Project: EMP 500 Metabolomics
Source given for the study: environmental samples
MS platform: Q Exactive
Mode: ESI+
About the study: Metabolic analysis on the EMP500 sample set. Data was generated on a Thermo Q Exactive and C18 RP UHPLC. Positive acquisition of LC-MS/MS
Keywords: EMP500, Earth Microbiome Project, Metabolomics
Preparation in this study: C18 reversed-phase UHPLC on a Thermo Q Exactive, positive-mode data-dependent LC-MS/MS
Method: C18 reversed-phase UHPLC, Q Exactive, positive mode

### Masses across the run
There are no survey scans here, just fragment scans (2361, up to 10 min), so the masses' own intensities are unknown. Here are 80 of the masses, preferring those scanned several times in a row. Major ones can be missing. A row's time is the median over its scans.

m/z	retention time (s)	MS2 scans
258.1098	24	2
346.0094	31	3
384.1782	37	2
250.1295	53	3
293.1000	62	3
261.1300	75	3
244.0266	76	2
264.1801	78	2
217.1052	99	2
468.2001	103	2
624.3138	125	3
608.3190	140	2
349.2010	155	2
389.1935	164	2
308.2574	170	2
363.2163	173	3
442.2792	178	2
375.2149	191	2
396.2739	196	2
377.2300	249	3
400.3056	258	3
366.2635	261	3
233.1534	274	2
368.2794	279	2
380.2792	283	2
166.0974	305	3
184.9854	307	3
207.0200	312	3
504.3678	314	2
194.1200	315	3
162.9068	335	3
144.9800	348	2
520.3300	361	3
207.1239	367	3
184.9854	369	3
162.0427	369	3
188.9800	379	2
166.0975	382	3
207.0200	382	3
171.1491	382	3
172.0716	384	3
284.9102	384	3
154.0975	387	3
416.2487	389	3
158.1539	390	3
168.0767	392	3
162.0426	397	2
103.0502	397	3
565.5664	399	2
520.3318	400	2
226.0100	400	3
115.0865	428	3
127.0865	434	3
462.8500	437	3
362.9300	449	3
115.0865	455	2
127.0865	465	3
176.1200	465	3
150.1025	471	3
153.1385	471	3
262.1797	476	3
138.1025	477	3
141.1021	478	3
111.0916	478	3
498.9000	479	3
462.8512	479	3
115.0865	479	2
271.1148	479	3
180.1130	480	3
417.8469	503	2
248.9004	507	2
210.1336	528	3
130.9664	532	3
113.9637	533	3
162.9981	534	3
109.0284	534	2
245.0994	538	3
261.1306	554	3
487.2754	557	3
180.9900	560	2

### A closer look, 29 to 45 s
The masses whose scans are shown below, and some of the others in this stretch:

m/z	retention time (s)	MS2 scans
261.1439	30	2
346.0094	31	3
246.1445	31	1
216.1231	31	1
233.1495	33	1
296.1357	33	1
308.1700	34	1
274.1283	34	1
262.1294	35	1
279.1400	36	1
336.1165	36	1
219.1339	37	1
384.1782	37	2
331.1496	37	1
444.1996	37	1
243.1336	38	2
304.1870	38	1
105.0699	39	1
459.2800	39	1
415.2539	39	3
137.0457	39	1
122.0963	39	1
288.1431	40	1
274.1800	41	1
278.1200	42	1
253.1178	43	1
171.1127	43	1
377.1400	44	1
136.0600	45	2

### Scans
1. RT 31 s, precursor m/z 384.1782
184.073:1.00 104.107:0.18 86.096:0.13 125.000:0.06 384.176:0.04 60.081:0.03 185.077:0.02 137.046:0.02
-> Tentatively the lipid LPC 7:1;O (C15H30NO8P, [M+H]+). Estimated probability 0.84.
Peak assignments: 86.096 C5H12N+ | 104.107 C5H14NO+ | 125.000 C2H6O4P+ | 184.073 C5H15NO4P+ | 384.176 C15H31NO8P+ precursor

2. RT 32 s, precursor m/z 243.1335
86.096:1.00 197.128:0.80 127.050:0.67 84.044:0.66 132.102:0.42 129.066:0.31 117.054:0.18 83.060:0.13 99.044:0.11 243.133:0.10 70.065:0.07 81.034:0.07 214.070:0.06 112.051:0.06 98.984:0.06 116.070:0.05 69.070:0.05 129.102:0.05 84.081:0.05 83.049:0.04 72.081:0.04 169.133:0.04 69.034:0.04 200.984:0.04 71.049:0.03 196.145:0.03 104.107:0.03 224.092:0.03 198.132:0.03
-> Composition C11H19N2O4+; not identified further. Estimated probability 1.00. Likely class: Carboxylic acids and derivatives.
Peak assignments: 69.070 C5H9+ | 70.065 C4H8N+ | 72.081 C4H10N+ | 81.034 C5H5O+ | 83.049 C5H7O+ | 83.060 C4H7N2+ | 84.044 C4H6NO+ | 84.081 C5H10N+ | 86.096 C5H12N+ | 99.044 C5H7O2+ | 116.070 C5H10NO2+ | 117.054 C5H9O3+ | 127.050 C5H7N2O2+ | 129.066 C5H9N2O2+ | 129.102 C6H13N2O+ | 132.102 C6H14NO2+ | 197.128 C10H17N2O2+ (CH2O2 lost) | 243.133 C11H19N2O4+ precursor

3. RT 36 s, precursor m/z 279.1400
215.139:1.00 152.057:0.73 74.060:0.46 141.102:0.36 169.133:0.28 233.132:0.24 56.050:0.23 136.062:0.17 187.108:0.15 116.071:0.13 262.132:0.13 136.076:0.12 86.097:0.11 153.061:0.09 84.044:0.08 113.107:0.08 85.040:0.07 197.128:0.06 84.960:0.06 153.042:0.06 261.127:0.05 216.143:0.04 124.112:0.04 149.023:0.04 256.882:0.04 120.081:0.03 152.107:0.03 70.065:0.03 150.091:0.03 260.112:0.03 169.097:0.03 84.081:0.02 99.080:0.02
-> Small ions: 74.060 C3H8NO+, 56.050 C3H6N+.

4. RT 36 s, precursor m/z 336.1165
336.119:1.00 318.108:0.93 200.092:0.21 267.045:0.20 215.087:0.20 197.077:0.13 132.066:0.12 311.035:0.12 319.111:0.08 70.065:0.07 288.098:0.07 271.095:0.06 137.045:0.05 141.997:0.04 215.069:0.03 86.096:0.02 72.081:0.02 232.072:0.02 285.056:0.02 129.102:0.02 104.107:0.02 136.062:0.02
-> Small ions: 132.066 C5H10NO3+, 70.065 C4H8N+.

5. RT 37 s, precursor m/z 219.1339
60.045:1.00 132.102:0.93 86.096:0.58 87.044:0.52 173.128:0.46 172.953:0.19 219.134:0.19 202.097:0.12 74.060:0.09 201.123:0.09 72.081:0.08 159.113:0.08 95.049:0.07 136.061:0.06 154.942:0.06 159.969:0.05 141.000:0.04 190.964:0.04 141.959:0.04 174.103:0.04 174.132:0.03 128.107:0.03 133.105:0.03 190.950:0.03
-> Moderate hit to Serylleucine, NC(CO)C(=O)NC(CC(C)C)C(=O)O; C9H18N2O4 as [M+H]+. The formula is firmer than the structure. Could also be Ser-Ile (CCC(C)C(NC(=O)C(N)CO)C(=O)O). (Carboxylic acids and derivatives).
Peak assignments: 60.045 C2H6NO+ | 72.081 C4H10N+ | 74.060 C3H8NO+ | 86.096 C5H12N+ | 128.107 C7H14NO+ (C2H5NO3 lost) | 132.102 C6H14NO2+ (C3H5NO2 lost) | 173.128 C8H17N2O2+ (CH2O2 lost) | 201.123 C9H17N2O3+ (H2O lost) | 219.134 C9H19N2O4+ precursor

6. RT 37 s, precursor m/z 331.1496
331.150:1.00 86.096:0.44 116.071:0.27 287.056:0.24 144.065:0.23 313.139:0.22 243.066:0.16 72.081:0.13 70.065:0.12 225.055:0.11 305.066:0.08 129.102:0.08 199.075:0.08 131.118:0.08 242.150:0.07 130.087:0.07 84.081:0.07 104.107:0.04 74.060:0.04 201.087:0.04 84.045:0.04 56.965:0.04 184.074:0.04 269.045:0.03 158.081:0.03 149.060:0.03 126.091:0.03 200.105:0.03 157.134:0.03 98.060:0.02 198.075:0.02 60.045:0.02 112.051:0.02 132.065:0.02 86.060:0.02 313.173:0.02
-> Ion formula probably C14H23N2O7+. This ion alone may not settle the call. Estimated probability 0.52.
Peak assignments: 60.045 C2H6NO+ | 70.065 C4H8N+ | 72.081 C4H10N+ | 74.060 C3H8NO+ | 84.045 C4H6NO+ | 84.081 C5H10N+ | 86.060 C4H8NO+ | 86.096 C5H12N+ | 98.060 C5H8NO+ | 104.107 C5H14NO+ | 116.071 C5H10NO2+ | 126.091 C7H12NO+ | 129.102 C6H13N2O+ | 130.087 C6H12NO2+ | 131.118 C6H15N2O+ | 132.065 C5H10NO3+ | 144.065 C6H10NO3+ | 149.060 C9H9O2+ | 157.134 C8H17N2O+ | 158.081 C7H12NO3+ | 198.075 C9H12NO4+ | 199.075 C13H11O2+ | 201.087 C8H13N2O4+ | 313.139 C14H21N2O6+ (H2O lost) | 331.150 C14H23N2O7+ precursor

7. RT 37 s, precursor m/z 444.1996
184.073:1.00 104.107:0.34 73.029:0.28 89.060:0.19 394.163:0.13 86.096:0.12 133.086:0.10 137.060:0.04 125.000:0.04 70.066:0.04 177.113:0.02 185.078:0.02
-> Small ions: 104.107 C5H14NO+, 89.060 C4H9O2+, 86.096 C5H12N+, 73.029 C3H5O2+. Candidate ion formulas, none certain: C22H31NNaO7+, score 0.08.

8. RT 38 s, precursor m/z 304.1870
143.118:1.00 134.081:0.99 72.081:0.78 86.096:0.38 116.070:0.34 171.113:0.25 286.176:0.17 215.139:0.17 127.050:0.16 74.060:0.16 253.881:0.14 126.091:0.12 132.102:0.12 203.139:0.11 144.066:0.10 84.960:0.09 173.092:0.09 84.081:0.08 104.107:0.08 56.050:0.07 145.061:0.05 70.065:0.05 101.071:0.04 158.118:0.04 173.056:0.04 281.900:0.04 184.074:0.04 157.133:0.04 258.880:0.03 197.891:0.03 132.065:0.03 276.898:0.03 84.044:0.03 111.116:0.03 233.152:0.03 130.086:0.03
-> Ion C13H26N3O5+, likely [M+H]+ of C13H25N3O5; structure open. Estimated probability 0.95.
Peak assignments: 56.050 C3H6N+ | 70.065 C4H8N+ | 72.081 C4H10N+ | 74.060 C3H8NO+ | 84.081 C5H10N+ | 86.096 C5H12N+ | 101.071 C4H9N2O+ | 104.107 C5H14NO+ | 116.070 C5H10NO2+ | 126.091 C7H12NO+ | 127.050 C5H7N2O2+ | 132.102 C6H14NO2+ | 134.081 C5H12NO3+ | 143.118 C7H15N2O+ | 144.066 C6H10NO3+ | 145.061 C5H9N2O3+ | 158.118 C8H16NO2+ | 171.113 C8H15N2O2+ | 173.092 C7H13N2O3+ | 203.139 C9H19N2O3+ | 215.139 C10H19N2O3+ (C3H7NO2 lost) | 286.176 C13H24N3O4+ (H2O lost)

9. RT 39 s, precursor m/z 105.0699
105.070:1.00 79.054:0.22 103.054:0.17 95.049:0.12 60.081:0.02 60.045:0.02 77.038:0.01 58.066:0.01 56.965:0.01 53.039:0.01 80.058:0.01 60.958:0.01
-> Composition C8H9+; not identified further.

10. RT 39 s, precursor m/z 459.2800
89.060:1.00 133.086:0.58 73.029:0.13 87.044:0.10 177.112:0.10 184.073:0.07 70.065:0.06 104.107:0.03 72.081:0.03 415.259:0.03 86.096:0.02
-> Tentatively decaethylene glycol, OCCOCCOCCOCCOCCOCCOCCOCCOCCOCCO (C20H42O11, [M+H]+). Estimated probability 0.66. Likely class: Organooxygen compounds.
Candidates for C20H42O11 [M+H]+, with the chance of each: decaethylene glycol, OCCOCCOCCOCCOCCOCCOCCOCCOCCOCCO 66% | other 34%
Peak assignments: 73.029 C3H5O2+ | 87.044 C4H7O2+ | 89.060 C4H9O2+ | 133.086 C6H13O3+ | 177.112 C8H17O4+

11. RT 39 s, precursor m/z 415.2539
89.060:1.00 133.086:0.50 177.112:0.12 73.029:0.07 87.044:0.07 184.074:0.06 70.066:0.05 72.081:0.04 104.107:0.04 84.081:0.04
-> Formula C18H38O10, ion [M+H]+. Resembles Nonaethylene glycol (OCCOCCOCCOCCOCCOCCOCCOCCOCCO) but not peak for peak; possibly an isomer. Compound class: Organic oxygen compounds > Organooxygen compounds.
Peak assignments: 87.044 C4H7O2+ | 89.060 C4H9O2+ | 133.086 C6H13O3+ | 177.112 C8H17O4+

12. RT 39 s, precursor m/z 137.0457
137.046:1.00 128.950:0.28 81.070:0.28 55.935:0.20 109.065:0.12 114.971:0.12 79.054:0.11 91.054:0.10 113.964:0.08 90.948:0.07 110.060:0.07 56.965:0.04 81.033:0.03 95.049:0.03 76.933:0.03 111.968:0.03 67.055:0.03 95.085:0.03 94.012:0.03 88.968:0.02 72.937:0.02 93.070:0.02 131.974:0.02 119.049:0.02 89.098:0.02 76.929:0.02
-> Composition C5H5N4O+; not identified further. A better scan would help confirm this.

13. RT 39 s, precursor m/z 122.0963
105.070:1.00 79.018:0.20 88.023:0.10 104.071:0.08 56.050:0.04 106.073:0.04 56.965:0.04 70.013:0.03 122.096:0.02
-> Composition C8H12N+; not identified further. Estimated probability 1.00.
Peak assignments: 56.050 C3H6N+ (C5H6 lost) | 105.070 C8H9+ (NH3 lost) | 122.096 C8H12N+ precursor

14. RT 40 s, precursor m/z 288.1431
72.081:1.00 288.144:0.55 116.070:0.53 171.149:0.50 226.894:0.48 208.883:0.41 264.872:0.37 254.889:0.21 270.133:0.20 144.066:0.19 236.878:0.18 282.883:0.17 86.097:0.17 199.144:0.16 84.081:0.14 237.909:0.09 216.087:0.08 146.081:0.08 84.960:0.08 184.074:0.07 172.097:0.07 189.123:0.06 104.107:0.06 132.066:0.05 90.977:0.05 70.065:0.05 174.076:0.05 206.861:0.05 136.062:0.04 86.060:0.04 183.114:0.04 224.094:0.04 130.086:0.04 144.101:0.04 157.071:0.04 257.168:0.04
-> Precursor loses H2O to 270.133. Small ions: 146.081 C6H12NO3+, 144.066 C6H10NO3+, 132.066 C5H10NO3+, 116.070 C5H10NO2+, 104.107 C5H14NO+, 86.097 C5H12N+, 84.081 C5H10N+, 72.081 C4H10N+, 70.065 C4H8N+.

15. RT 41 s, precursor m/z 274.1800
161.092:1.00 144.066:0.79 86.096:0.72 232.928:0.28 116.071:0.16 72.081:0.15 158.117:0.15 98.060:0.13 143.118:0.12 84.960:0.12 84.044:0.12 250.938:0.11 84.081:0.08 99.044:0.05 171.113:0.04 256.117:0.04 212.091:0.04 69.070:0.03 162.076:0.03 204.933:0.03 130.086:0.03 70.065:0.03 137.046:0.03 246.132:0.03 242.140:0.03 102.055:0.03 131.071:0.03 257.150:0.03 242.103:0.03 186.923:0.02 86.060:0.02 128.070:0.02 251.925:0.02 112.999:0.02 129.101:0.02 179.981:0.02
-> Ion formula probably C17H24NO2+. A better scan would help confirm this. Some main peaks are unassigned, so the spectrum may be mixed.

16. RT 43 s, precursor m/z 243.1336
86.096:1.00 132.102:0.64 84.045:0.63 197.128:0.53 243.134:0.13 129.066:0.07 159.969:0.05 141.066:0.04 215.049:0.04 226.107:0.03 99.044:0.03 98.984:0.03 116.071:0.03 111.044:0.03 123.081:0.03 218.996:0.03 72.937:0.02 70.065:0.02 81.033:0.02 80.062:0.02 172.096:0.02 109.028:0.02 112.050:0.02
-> Composition C11H19N2O4+; not identified further. Estimated probability 1.00. Likely class: Carboxylic acids and derivatives.
Peak assignments: 84.045 C4H6NO+ | 86.096 C5H12N+ | 129.066 C5H9N2O2+ | 132.102 C6H14NO2+ | 141.066 C6H9N2O2+ | 197.128 C10H17N2O2+ (CH2O2 lost) | 243.134 C11H19N2O4+ precursor

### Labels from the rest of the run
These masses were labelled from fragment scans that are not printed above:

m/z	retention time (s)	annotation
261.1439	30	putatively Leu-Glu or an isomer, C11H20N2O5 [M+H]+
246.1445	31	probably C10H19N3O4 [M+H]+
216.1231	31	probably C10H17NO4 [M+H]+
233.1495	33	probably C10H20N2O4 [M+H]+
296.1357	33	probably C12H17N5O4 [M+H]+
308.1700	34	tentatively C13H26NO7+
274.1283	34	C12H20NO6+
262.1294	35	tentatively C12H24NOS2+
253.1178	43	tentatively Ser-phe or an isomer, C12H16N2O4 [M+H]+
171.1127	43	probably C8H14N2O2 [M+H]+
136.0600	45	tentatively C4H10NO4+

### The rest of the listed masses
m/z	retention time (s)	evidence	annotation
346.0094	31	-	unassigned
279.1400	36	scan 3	unassigned
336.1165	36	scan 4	unassigned
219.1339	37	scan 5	tentatively Serylleucine or an isomer, C9H18N2O4 [M+H]+
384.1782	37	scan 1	tentatively LPC 7:1;O, C15H30NO8P [M+H]+
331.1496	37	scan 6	tentatively C14H23N2O7+
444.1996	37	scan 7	unassigned
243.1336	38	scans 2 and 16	C11H19N2O4+
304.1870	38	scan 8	probably C13H25N3O5 [M+H]+
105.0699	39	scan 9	probably C8H9+
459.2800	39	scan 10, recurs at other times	tentatively decaethylene glycol, C20H42O11 [M+H]+, usually a lab contaminant (perhaps background, or a peak's tail)
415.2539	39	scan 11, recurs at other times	tentatively Nonaethylene glycol or an isomer, C18H38O10 [M+H]+, usually a lab contaminant (perhaps background, or a peak's tail)
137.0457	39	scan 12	probably C5H5N4O+
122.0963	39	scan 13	C8H12N+
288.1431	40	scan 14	unassigned
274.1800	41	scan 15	tentatively C17H24NO2+ (the spectrum may be mixed)
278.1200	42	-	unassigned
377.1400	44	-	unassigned